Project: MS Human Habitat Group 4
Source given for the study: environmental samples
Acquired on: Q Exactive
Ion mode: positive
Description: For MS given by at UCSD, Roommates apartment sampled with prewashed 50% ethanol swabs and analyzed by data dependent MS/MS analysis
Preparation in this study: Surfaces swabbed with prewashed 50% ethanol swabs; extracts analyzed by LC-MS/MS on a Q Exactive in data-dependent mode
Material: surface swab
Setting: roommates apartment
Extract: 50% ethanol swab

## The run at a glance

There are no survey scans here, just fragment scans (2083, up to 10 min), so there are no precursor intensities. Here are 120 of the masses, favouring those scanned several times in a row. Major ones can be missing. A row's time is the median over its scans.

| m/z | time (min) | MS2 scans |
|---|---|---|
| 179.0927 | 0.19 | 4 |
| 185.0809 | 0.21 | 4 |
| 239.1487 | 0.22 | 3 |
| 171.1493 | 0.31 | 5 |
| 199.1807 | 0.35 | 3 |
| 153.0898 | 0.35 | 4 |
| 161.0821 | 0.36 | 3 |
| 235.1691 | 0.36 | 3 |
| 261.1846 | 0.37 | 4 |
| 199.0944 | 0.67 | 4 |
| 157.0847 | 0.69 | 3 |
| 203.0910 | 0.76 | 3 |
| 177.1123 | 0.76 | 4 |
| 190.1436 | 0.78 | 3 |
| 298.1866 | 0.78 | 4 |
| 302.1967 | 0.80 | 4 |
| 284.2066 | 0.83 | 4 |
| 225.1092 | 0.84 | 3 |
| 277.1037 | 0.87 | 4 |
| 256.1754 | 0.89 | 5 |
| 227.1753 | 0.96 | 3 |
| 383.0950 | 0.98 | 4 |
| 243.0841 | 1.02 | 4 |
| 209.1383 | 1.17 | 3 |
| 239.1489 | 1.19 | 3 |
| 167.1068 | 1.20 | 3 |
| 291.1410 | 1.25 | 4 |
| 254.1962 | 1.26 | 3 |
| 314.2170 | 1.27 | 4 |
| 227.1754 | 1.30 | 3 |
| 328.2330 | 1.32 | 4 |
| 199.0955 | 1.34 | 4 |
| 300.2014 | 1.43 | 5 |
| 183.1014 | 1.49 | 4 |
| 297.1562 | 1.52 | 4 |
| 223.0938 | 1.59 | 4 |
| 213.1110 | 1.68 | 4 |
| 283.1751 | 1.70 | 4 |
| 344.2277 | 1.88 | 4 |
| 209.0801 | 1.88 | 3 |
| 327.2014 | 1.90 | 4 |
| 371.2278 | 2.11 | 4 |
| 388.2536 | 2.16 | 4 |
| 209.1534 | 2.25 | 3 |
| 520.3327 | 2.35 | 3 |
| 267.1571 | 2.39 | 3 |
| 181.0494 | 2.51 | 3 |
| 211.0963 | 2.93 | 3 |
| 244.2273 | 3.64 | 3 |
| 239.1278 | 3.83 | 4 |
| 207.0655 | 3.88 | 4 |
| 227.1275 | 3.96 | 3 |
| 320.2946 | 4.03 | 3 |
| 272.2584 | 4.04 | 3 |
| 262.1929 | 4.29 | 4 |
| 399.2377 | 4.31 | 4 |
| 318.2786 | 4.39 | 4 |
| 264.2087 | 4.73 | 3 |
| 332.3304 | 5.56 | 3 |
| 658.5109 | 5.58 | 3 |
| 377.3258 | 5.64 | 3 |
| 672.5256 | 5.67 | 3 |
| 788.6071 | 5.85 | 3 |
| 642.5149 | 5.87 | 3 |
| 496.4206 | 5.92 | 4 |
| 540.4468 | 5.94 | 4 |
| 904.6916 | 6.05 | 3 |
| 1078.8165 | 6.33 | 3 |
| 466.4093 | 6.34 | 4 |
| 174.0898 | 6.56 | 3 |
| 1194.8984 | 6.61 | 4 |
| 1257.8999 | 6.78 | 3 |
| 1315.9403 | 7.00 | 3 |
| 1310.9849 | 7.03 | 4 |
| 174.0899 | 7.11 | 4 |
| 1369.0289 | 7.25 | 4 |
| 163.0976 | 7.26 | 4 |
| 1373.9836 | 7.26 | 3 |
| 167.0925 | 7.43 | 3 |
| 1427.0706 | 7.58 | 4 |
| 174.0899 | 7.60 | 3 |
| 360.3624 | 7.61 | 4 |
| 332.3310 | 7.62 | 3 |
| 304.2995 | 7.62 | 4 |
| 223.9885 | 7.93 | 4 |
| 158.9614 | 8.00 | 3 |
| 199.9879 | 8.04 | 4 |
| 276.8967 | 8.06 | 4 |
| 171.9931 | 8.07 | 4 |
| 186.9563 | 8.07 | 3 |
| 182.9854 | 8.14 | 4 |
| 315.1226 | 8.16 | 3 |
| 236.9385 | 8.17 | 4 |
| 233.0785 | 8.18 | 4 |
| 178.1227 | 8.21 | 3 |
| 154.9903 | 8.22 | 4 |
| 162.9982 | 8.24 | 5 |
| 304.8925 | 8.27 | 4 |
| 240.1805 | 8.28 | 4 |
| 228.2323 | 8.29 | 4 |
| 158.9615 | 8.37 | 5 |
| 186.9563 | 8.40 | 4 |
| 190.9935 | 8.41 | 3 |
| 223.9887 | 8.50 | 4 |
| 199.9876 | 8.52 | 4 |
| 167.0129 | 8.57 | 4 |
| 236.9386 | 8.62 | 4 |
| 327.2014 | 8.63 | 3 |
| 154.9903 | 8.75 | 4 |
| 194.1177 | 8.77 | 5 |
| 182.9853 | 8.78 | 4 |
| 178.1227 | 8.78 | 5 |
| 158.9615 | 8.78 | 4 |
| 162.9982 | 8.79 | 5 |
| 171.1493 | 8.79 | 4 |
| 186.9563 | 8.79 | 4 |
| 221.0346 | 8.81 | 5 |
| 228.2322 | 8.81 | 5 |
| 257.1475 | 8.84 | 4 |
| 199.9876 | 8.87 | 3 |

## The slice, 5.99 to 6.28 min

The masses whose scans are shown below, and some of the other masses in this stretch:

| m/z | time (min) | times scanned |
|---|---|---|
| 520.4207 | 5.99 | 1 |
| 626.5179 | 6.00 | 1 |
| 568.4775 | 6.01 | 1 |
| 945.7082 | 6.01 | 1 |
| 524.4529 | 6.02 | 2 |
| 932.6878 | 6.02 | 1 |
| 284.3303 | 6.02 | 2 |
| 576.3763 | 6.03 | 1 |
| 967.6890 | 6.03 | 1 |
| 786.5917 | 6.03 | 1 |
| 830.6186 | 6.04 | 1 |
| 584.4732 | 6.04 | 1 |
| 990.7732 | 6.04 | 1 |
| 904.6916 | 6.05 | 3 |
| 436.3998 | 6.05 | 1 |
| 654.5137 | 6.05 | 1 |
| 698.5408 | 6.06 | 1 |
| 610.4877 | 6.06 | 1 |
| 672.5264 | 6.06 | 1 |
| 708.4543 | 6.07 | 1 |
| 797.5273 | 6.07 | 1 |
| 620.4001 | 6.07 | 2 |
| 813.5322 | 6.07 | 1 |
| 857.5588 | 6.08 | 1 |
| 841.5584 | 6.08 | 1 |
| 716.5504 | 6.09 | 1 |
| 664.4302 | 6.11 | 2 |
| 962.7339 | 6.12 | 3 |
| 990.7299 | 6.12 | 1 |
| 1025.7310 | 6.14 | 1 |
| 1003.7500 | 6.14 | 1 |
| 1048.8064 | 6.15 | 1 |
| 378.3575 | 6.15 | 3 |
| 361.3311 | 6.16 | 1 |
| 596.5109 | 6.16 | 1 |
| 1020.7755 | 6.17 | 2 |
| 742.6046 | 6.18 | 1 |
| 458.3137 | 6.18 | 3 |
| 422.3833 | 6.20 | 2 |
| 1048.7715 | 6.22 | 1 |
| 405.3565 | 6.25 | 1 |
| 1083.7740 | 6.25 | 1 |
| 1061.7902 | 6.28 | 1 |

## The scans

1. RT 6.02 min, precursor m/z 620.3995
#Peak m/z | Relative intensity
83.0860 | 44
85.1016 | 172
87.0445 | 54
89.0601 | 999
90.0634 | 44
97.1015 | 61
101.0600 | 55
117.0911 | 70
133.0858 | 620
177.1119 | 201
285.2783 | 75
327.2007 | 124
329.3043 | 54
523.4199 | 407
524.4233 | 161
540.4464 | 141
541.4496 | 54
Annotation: Likely CCCCCCCCCCCCCCOCCOCCOCCOCCOCCOCCOCCOS(=O)(=O)O or a close isomer (C28H58O11S, [M+NH4]+). (p = 0.71). Likely class: Organic sulfuric acids and derivatives.
Peaks:
523.4199 C28H59O8+ (H3NO3S lost)
329.3043 C20H41O3+
327.2007 C14H31O8+
285.2783 C18H37O2+
177.1119 C8H17O4+
117.0911 C6H13O2+
101.0600 C5H9O2+
97.1015 C7H13+
89.0601 C4H9O2+
87.0445 C4H7O2+
85.1016 C6H13+
83.0860 C6H11+

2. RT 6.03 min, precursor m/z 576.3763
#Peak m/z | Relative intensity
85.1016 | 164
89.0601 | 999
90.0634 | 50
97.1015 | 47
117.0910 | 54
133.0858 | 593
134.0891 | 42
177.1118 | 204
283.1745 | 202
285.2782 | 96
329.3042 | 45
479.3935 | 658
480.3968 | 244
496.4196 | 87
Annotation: [M+NH4]+ of C26H54O10S; a weak lead is CCCCCCCCCCCCCCOCCOCCOCCOCCOCCOCCOS(=O)(=O)O or something close to it. (p = 0.54). Likely class: Organic sulfuric acids and derivatives.
Peaks:
479.3935 C26H55O7+ (H3NO3S lost)
329.3042 C20H41O3+
285.2782 C18H37O2+
283.1745 C12H27O7+
177.1118 C8H17O4+
117.0910 C6H13O2+
97.1015 C7H13+
89.0601 C4H9O2+
85.1016 C6H13+

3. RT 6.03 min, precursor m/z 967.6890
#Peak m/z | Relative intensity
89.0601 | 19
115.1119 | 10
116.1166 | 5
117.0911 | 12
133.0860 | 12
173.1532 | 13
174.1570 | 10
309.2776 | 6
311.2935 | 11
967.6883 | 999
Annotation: Tentative composition C49H100NaO16+. Another ion of the same compound would help confirm this. (p = 0.68).
Peaks:
967.6883 precursor
311.2935 C20H39O2+
173.1532 C10H21O2+
117.0911 C6H13O2+
115.1119 C7H15O+
89.0601 C4H9O2+

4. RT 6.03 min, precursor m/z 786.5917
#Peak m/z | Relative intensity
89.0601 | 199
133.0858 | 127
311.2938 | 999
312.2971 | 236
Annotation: [M+NH4]+ of C40H80O13; a weak lead is CCCCCCCCCCCCCCCCCC(=O)OCCOCCOCCOCCOCCOCCOCCOCCOCCOCCOCCO or something close to it. (p = 0.68). Likely class: Fatty Acyls.
Peaks:
311.2938 C20H39O2+
89.0601 C4H9O2+

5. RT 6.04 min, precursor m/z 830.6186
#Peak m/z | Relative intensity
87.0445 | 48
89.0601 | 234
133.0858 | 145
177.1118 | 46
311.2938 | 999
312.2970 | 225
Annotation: Likely CCCCCCCCCCCCCCCCCC(=O)OCCOCCOCCOCCOCCOCCOCCOCCOCCOCCOCCOCCO or a close isomer (C42H84O14, [M+NH4]+). (p = 0.73). Likely class: Fatty Acyls.
Peaks:
311.2938 C20H39O2+
177.1118 C8H17O4+
89.0601 C4H9O2+
87.0445 C4H7O2+

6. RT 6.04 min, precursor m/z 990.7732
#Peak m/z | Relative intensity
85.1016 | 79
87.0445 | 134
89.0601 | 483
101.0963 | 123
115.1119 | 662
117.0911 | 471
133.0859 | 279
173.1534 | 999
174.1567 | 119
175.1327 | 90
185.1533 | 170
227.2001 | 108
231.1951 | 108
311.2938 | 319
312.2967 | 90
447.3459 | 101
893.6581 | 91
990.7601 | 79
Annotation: Low-mass fragments fit 117.0911 C6H13O2+, 115.1119 C7H15O+, 101.0963 C6H13O+, 89.0601 C4H9O2+, 87.0445 C4H7O2+, 85.1016 C6H13+.

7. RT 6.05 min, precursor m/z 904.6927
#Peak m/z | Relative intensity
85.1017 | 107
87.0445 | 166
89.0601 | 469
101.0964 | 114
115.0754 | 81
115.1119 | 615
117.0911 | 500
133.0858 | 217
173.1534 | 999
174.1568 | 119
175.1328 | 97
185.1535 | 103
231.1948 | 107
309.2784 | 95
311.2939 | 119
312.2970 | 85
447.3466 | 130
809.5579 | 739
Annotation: Tentative composition C46H98NO15+. (p = 0.56).
Peaks:
447.3466 C28H47O4+
311.2939 C20H39O2+
309.2784 C20H37O2+
231.1948 C13H27O3+
185.1535 C11H21O2+
175.1328 C9H19O3+
173.1534 C10H21O2+
117.0911 C6H13O2+
115.1119 C7H15O+
115.0754 C6H11O2+
101.0964 C6H13O+
89.0601 C4H9O2+
87.0445 C4H7O2+
85.1017 C6H13+
Candidates for C46H94O15 [M+NH4]+, with the chance of each:
CCCCOCC(C)OCC(C)OCC(C)OCC(C)OCC(C)OCC(C)OCC(C)OCC(C)OCC(C)OCC(C)OCC(C)OCC(C)OCC(C)OCC(C)O 15%
CCCCOC(C)COC(C)COC(C)COC(C)COC(C)COC(C)COC(C)COC(C)COC(C)COC(C)COC(C)COC(C)COC(C)COC(C)CO 5%
other 80%

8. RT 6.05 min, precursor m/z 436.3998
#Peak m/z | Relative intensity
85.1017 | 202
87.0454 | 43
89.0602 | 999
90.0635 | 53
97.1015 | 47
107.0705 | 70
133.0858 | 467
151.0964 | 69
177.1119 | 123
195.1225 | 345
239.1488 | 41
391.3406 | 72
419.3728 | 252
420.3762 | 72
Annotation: [M+NH4]+ of C24H50O5; a weak lead is 2-[2-[2-(2-hexadecoxyethoxy)ethoxy]ethoxy]ethanol, CCCCCCCCCCCCCCCCOCCOCCOCCOCCO or something close to it. (p = 0.53).
Peaks:
419.3728 C24H51O5+ (NH3 lost)
391.3406 C22H47O5+ (C2H7N lost)
195.1225 C8H19O5+
151.0964 C6H15O4+
107.0705 C4H11O3+
97.1015 C7H13+
85.1017 C6H13+
Candidates for C24H50O5 [M+NH4]+, with the chance of each:
2-[2-[2-(2-hexadecoxyethoxy)ethoxy]ethoxy]ethanol, CCCCCCCCCCCCCCCCOCCOCCOCCOCCO 43%
other 57%

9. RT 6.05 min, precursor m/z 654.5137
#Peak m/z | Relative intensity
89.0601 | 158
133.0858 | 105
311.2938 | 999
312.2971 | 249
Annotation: Likely CCCCCCCCCCCCCCCCCC(=O)OCCOCCOCCOCCOCCOCCOCCOCCO or a close isomer (C34H68O10, [M+NH4]+). (p = 0.74). Likely class: Fatty Acyls.
Peaks:
311.2938 C20H39O2+

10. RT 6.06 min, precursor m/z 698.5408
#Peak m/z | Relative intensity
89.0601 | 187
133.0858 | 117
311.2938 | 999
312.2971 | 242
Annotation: Likely CCCCCCCCCCCCCCCCCC(=O)OCCOCCOCCOCCOCCOCCOCCOCCOCCO or a close isomer (C36H72O11, [M+NH4]+). (p = 0.74).
Peaks:
311.2938 C20H39O2+
89.0601 C4H9O2+

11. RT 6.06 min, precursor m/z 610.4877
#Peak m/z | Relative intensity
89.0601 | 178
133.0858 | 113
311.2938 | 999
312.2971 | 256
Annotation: [M+NH4]+ of C32H64O9; a weak lead is CCCCCCCCCCCCCCCCCC(=O)OCCOCCOCCOCCOCCOCCOCCO or something close to it. (p = 0.57).
Peaks:
311.2938 C20H39O2+

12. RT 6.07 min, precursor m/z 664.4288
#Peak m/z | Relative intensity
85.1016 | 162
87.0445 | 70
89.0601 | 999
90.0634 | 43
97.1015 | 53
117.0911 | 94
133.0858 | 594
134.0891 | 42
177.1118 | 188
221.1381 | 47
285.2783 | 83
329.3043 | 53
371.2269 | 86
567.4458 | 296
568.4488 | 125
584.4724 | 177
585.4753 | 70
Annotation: [M+NH4]+ of C30H62O12S; a weak lead is CCCCCCCCCCCCCCOCCOCCOCCOCCOCCOCCOCCOCCOS(=O)(=O)O or something close to it. (p = 0.69).
Peaks:
567.4458 C30H63O9+ (H3NO3S lost)
371.2269 C16H35O9+
329.3043 C20H41O3+
285.2783 C18H37O2+
221.1381 C10H21O5+
177.1118 C8H17O4+
117.0911 C6H13O2+
97.1015 C7H13+
89.0601 C4H9O2+
87.0445 C4H7O2+
85.1016 C6H13+

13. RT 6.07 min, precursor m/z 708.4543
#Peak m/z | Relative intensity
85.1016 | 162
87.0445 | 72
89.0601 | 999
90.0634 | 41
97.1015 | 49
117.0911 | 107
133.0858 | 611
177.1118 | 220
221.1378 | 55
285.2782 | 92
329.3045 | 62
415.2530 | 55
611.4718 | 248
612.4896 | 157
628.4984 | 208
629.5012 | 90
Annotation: Ion C32H70NO13S+, likely [M+NH4]+ of C32H66O13S; structure open. (p = 0.87).
Peaks:
611.4718 C32H67O10+ (H3NO3S lost)
415.2530 C18H39O10+
329.3045 C20H41O3+
285.2782 C18H37O2+
221.1378 C10H21O5+
177.1118 C8H17O4+
117.0911 C6H13O2+
97.1015 C7H13+
89.0601 C4H9O2+
87.0445 C4H7O2+
85.1016 C6H13+
Candidates for C32H66O13S [M+NH4]+, with the chance of each:
CCCCCCCCCCCCCCOCCOCCOCCOCCOCCOCCOCCOCCOCCOS(=O)(=O)O 50%
other 50%

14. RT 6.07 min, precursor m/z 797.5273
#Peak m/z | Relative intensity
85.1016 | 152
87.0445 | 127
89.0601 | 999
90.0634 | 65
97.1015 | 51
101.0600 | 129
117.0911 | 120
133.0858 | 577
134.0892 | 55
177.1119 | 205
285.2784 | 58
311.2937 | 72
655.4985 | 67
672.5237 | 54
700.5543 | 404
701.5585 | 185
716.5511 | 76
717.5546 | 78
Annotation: Low-mass fragments fit 117.0911 C6H13O2+, 101.0600 C5H9O2+, 97.1015 C7H13+, 89.0601 C4H9O2+, 87.0445 C4H7O2+, 85.1016 C6H13+.

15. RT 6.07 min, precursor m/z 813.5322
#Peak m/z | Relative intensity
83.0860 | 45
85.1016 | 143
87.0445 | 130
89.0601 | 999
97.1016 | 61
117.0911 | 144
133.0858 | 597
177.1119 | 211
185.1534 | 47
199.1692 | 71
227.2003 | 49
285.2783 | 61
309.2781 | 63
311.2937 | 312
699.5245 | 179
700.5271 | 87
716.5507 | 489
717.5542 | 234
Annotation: Comes out with scan 4, and the two masses fit one molecule, C40H80O13, as [M+NH4]+ there and [M+2Na-H]+ here. Going by this scan only: Low-mass fragments fit 117.0911 C6H13O2+, 97.1016 C7H13+, 89.0601 C4H9O2+, 87.0445 C4H7O2+, 85.1016 C6H13+.

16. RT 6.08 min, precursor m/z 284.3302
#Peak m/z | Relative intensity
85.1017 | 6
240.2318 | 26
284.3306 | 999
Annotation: Tentative composition C19H42N+. A better scan would help confirm this.

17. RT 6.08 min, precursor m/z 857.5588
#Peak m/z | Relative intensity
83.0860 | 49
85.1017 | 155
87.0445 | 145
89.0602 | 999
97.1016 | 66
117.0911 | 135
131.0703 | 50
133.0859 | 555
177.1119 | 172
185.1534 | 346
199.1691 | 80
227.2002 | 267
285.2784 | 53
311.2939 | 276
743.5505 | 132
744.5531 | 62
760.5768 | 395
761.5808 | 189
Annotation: Appears at about the same time as scan 5, and the two masses fit one molecule, C42H84O14, as [M+NH4]+ there and [M+2Na-H]+ here. Going by this scan only: Low-mass fragments fit 131.0703 C6H11O3+, 117.0911 C6H13O2+, 97.1016 C7H13+, 89.0602 C4H9O2+, 87.0445 C4H7O2+, 85.1017 C6H13+.

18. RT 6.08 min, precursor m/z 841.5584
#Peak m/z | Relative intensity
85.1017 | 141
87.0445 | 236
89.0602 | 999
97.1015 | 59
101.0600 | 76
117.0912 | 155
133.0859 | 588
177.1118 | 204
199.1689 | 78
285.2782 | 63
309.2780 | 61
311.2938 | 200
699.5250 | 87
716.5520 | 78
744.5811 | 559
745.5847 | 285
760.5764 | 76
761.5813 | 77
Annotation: Low-mass fragments fit 117.0912 C6H13O2+, 101.0600 C5H9O2+, 97.1015 C7H13+, 89.0602 C4H9O2+, 87.0445 C4H7O2+, 85.1017 C6H13+.

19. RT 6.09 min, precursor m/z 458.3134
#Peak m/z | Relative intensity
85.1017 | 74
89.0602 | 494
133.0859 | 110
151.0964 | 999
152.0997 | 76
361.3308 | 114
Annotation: Likely 2-[2-(2-pentadecoxyethoxy)ethoxy]ethyl hydrogen sulfate, CCCCCCCCCCCCCCCOCCOCCOCCOS(=O)(=O)O or a close isomer (C21H44O7S, [M+NH4]+). (p = 0.70).
Peaks:
361.3308 C21H45O4+ (H3NO3S lost)
151.0964 C6H15O4+
89.0602 C4H9O2+
85.1017 C6H13+

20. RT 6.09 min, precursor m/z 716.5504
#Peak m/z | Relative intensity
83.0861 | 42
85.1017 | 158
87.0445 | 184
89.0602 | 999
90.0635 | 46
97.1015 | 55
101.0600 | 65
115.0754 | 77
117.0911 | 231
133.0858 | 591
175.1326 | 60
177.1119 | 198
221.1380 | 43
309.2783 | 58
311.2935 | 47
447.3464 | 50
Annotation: [M+NH4]+ of C36H74O12; a weak lead is CCCCCCCCCCCCCCOCCOCCOCCOCCOCCOCCOCCOCCOCCOCCOCCO or something close to it. (p = 0.67).
Peaks:
311.2935 C20H39O2+
309.2783 C20H37O2+
221.1380 C10H21O5+
177.1119 C8H17O4+
175.1326 C9H19O3+
117.0911 C6H13O2+
115.0754 C6H11O2+
101.0600 C5H9O2+
97.1015 C7H13+
89.0602 C4H9O2+
87.0445 C4H7O2+
85.1017 C6H13+
83.0861 C6H11+

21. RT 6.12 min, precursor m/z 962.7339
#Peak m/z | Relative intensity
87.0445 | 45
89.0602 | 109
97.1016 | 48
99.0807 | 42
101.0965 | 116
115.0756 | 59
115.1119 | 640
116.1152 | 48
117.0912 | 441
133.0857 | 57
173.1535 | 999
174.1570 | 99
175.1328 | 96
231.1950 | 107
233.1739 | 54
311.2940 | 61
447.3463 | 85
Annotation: Tentative composition C49H104NO16+. (p = 0.50).
Peaks:
447.3463 C28H47O4+
311.2940 C20H39O2+
233.1739 C12H25O4+
231.1950 C13H27O3+
175.1328 C9H19O3+
173.1535 C10H21O2+
117.0912 C6H13O2+
115.1119 C7H15O+
115.0756 C6H11O2+
101.0965 C6H13O+
99.0807 C6H11O+
97.1016 C7H13+
89.0602 C4H9O2+
87.0445 C4H7O2+
Candidates for C49H100O16 [M+NH4]+, with the chance of each:
CCCCOCC(C)OCC(C)OCC(C)OCC(C)OCC(C)OCC(C)OCC(C)OCC(C)OCC(C)OCC(C)OCC(C)OCC(C)OCC(C)OCC(C)OCC(C)O (in silico) 13%
other 87%

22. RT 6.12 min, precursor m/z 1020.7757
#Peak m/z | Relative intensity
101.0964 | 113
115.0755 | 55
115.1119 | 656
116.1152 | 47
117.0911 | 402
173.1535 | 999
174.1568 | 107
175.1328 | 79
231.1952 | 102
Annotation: Tentative composition C52H110NO17+. (p = 0.64).
Peaks:
231.1952 C13H27O3+
175.1328 C9H19O3+
173.1535 C10H21O2+
117.0911 C6H13O2+
115.1119 C7H15O+
115.0755 C6H11O2+
101.0964 C6H13O+
Candidates for C52H106O17 [M+NH4]+, with the chance of each:
CCCCOCC(C)OCC(C)OCC(C)OCC(C)OCC(C)OCC(C)OCC(C)OCC(C)OCC(C)OCC(C)OCC(C)OCC(C)OCC(C)OCC(C)OCC(C)OCC(C)O 48%
other 52%

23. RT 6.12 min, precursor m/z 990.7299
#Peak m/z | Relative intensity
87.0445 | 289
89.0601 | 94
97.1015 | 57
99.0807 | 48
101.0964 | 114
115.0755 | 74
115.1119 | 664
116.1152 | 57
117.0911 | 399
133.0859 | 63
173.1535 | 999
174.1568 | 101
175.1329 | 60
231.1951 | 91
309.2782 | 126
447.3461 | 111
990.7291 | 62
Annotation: Low-mass fragments fit 117.0911 C6H13O2+, 115.1119 C7H15O+, 115.0755 C6H11O2+, 101.0964 C6H13O+, 97.1015 C7H13+, 89.0601 C4H9O2+, 87.0445 C4H7O2+.

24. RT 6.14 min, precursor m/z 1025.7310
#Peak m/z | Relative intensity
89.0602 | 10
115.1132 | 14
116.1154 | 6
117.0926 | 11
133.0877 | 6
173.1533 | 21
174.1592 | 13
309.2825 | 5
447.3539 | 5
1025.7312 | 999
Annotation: Low-mass fragments fit 174.1592 C8H20N3O+, 89.0602 C4H9O2+.

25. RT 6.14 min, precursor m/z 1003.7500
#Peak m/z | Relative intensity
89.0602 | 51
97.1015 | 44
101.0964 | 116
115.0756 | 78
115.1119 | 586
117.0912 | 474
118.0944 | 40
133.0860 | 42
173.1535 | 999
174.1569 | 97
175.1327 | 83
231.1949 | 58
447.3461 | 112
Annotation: Low-mass fragments fit 117.0912 C6H13O2+, 115.1119 C7H15O+, 115.0756 C6H11O2+, 101.0964 C6H13O+, 89.0602 C4H9O2+.

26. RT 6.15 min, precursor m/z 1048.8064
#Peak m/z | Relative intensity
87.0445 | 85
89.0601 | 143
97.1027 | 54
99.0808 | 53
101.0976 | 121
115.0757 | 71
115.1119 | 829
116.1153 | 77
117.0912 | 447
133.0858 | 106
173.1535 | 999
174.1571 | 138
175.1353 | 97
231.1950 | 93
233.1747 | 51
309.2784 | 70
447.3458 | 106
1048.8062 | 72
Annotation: Low-mass fragments fit 117.0912 C6H13O2+, 115.1119 C7H15O+, 115.0757 C6H11O2+, 99.0808 C6H11O+, 89.0601 C4H9O2+, 87.0445 C4H7O2+.

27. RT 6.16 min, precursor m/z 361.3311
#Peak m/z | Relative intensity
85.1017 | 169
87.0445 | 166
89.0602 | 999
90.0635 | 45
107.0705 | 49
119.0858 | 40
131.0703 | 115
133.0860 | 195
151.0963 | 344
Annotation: [M+H]+ of C21H44O4; a weak lead is 2-[2-(2-pentadecoxyethoxy)ethoxy]ethanol, CCCCCCCCCCCCCCCOCCOCCOCCO or something close to it. (p = 0.54).
Peaks:
151.0963 C6H15O4+
131.0703 C6H11O3+
119.0858 C9H11+
107.0705 C4H11O3+
87.0445 C4H7O2+
85.1017 C6H13+

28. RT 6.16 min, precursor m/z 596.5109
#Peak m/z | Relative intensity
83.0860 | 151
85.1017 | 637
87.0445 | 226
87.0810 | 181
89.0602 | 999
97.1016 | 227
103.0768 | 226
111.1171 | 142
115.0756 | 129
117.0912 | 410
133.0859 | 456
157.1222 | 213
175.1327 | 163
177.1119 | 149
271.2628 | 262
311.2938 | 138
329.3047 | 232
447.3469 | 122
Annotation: Ion C32H70NO8+, likely [M+NH4]+ of C32H66O8; structure open. (p = 0.80).
Peaks:
311.2938 C20H39O2+
271.2628 C17H35O2+
175.1327 C9H19O3+
157.1222 C9H17O2+
117.0912 C6H13O2+
115.0756 C6H11O2+
111.1171 C8H15+
97.1016 C7H13+
87.0810 C5H11O+
87.0445 C4H7O2+
85.1017 C6H13+
83.0860 C6H11+
Candidates for C32H66O8 [M+NH4]+, with the chance of each:
CCCCCCCCCCCCCCOCC(C)OCC(C)OCC(C)OCC(C)OCCOCCOCCO 26%
other 74%

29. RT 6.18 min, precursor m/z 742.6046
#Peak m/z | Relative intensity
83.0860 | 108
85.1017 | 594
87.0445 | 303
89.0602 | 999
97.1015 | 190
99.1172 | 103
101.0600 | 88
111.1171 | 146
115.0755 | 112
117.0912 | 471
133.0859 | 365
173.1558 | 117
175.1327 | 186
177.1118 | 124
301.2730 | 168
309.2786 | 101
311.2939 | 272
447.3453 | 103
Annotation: Ion C39H84NO11+, likely [M+NH4]+ of C39H80O11; structure open. (p = 0.85).
Peaks:
311.2939 C20H39O2+
309.2786 C20H37O2+
301.2730 C18H37O3+
175.1327 C9H19O3+
117.0912 C6H13O2+
115.0755 C6H11O2+
111.1171 C8H15+
101.0600 C5H9O2+
99.1172 C7H15+
97.1015 C7H13+
87.0445 C4H7O2+
85.1017 C6H13+
83.0860 C6H11+

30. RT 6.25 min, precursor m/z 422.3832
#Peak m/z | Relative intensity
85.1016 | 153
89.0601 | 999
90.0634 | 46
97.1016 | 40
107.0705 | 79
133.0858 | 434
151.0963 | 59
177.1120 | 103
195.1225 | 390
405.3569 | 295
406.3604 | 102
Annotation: [M+NH4]+ of C23H48O5; a weak lead is 2-[2-[2-(2-pentadecoxyethoxy)ethoxy]ethoxy]ethanol, CCCCCCCCCCCCCCCOCCOCCOCCOCCO or something close to it. (p = 0.53).
Peaks:
405.3569 C23H49O5+ (NH3 lost)
195.1225 C8H19O5+
151.0963 C6H15O4+
107.0705 C4H11O3+
97.1016 C7H13+
85.1016 C6H13+

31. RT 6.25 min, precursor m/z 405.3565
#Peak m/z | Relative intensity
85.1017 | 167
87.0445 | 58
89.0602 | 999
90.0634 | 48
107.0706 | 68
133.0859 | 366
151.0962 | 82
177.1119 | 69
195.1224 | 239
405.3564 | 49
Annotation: Appears at about the same time as scan 30, and the two masses fit one molecule, C23H48O5, as [M+NH4]+ there and [M+H]+ here. So this ion is probably C23H49O5+.
Peaks:
405.3564 precursor
195.1224 C8H19O5+
151.0962 C6H15O4+
107.0706 C4H11O3+
87.0445 C4H7O2+
85.1017 C6H13+

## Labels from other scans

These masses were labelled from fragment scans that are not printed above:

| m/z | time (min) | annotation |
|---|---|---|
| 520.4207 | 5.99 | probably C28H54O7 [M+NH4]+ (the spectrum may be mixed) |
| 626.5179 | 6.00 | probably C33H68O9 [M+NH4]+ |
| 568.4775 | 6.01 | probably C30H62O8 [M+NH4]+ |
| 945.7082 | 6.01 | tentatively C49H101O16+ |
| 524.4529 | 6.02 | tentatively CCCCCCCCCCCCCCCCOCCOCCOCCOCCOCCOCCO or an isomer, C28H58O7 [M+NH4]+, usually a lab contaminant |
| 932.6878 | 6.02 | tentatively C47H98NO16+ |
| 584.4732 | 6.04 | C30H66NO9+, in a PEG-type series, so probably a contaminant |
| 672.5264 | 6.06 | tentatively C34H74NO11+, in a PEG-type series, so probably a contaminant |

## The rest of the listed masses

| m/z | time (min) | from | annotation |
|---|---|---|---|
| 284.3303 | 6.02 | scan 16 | tentatively C19H42N+ |
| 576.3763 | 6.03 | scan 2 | tentatively CCCCCCCCCCCCCCOCCOCCOCCOCCOCCOCCOS(=O)(=O)O or an isomer, C26H54O10S [M+NH4]+, usually a lab contaminant |
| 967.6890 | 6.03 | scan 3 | tentatively C49H100NaO16+ |
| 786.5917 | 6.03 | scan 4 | tentatively CCCCCCCCCCCCCCCCCC(=O)OCCOCCOCCOCCOCCOCCOCCOCCOCCOCCOCCO or an isomer, C40H80O13 [M+NH4]+, usually a lab contaminant |
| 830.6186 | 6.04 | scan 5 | likely CCCCCCCCCCCCCCCCCC(=O)OCCOCCOCCOCCOCCOCCOCCOCCOCCOCCOCCOCCO or an isomer, C42H84O14 [M+NH4]+, usually a lab contaminant |
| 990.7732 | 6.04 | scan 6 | unassigned |
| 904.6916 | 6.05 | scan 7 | tentatively C46H98NO15+ |
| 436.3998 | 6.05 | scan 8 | tentatively 2-[2-[2-(2-hexadecoxyethoxy)ethoxy]ethoxy]ethanol or an isomer, C24H50O5 [M+NH4]+, usually a lab contaminant |
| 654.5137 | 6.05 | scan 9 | likely CCCCCCCCCCCCCCCCCC(=O)OCCOCCOCCOCCOCCOCCOCCOCCO or an isomer, C34H68O10 [M+NH4]+, usually a lab contaminant |
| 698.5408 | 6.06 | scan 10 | likely CCCCCCCCCCCCCCCCCC(=O)OCCOCCOCCOCCOCCOCCOCCOCCOCCO or an isomer, C36H72O11 [M+NH4]+, usually a lab contaminant |
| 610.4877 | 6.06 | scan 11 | tentatively CCCCCCCCCCCCCCCCCC(=O)OCCOCCOCCOCCOCCOCCOCCO or an isomer, C32H64O9 [M+NH4]+, usually a lab contaminant |
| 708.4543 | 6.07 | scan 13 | probably C32H66O13S [M+NH4]+ |
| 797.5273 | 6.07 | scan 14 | unassigned |
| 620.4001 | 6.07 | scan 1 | likely CCCCCCCCCCCCCCOCCOCCOCCOCCOCCOCCOCCOS(=O)(=O)O or an isomer, C28H58O11S [M+NH4]+, usually a lab contaminant |
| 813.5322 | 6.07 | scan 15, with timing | probably [M+2Na-H]+ of the molecule that gives 786.5917 (C40H80O13), usually a lab contaminant |
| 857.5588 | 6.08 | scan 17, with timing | probably [M+2Na-H]+ of the molecule that gives 830.6186 (C42H84O14), usually a lab contaminant |
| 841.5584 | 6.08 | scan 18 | unassigned |
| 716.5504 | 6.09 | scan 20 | tentatively CCCCCCCCCCCCCCOCCOCCOCCOCCOCCOCCOCCOCCOCCOCCOCCO or an isomer, C36H74O12 [M+NH4]+, usually a lab contaminant |
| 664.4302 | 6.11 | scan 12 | tentatively CCCCCCCCCCCCCCOCCOCCOCCOCCOCCOCCOCCOCCOS(=O)(=O)O or an isomer, C30H62O12S [M+NH4]+, usually a lab contaminant |
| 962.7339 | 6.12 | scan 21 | tentatively C49H104NO16+ |
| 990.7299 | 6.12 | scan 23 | unassigned |
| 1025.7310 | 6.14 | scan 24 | unassigned |
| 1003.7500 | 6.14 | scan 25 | unassigned |
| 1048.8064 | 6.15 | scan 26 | unassigned |
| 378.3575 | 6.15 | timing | probably [M+NH4]+ of the molecule that gives 361.3311 (tentatively 2-[2-(2-pentadecoxyethoxy)ethoxy]ethanol or an isomer), usually a lab contaminant |
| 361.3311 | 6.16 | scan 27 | tentatively 2-[2-(2-pentadecoxyethoxy)ethoxy]ethanol or an isomer, C21H44O4 [M+H]+, usually a lab contaminant |
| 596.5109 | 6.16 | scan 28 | probably C32H66O8 [M+NH4]+ |
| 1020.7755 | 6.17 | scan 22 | tentatively C52H110NO17+ |
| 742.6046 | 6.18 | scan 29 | probably C39H80O11 [M+NH4]+ |
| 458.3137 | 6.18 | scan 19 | likely 2-[2-(2-pentadecoxyethoxy)ethoxy]ethyl hydrogen sulfate or an isomer, C21H44O7S [M+NH4]+, usually a lab contaminant |
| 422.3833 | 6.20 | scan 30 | tentatively 2-[2-[2-(2-pentadecoxyethoxy)ethoxy]ethoxy]ethanol or an isomer, C23H48O5 [M+NH4]+, usually a lab contaminant |
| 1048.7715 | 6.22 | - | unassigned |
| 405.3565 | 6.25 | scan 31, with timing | probably [M+H]+ of the molecule that gives 422.3833 (C23H48O5), usually a lab contaminant |
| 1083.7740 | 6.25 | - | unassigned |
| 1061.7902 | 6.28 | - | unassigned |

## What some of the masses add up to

- At 6.03 min, 2 masses probably come from one molecule, tentatively CCCCCCCCCCCCCCCCCC(=O)OCCOCCOCCOCCOCCOCCOCCOCCOCCOCCOCCO or an isomer (C40H80O13), usually a lab contaminant: 786.5917 [M+NH4]+ and 813.5322 [M+2Na-H]+.
- At 6.04 min, 2 masses probably come from one molecule, likely CCCCCCCCCCCCCCCCCC(=O)OCCOCCOCCOCCOCCOCCOCCOCCOCCOCCOCCOCCO or an isomer (C42H84O14), usually a lab contaminant: 830.6186 [M+NH4]+ and 857.5588 [M+2Na-H]+.
- At 6.16 min, 2 masses probably come from one molecule, tentatively 2-[2-(2-pentadecoxyethoxy)ethoxy]ethanol or an isomer (C21H44O4), usually a lab contaminant: 361.3311 [M+H]+ and 378.3575 [M+NH4]+.
- At 6.20 min, 2 masses probably come from one molecule, tentatively 2-[2-[2-(2-pentadecoxyethoxy)ethoxy]ethoxy]ethanol or an isomer (C23H48O5), usually a lab contaminant: 422.3833 [M+NH4]+ and 405.3565 [M+H]+.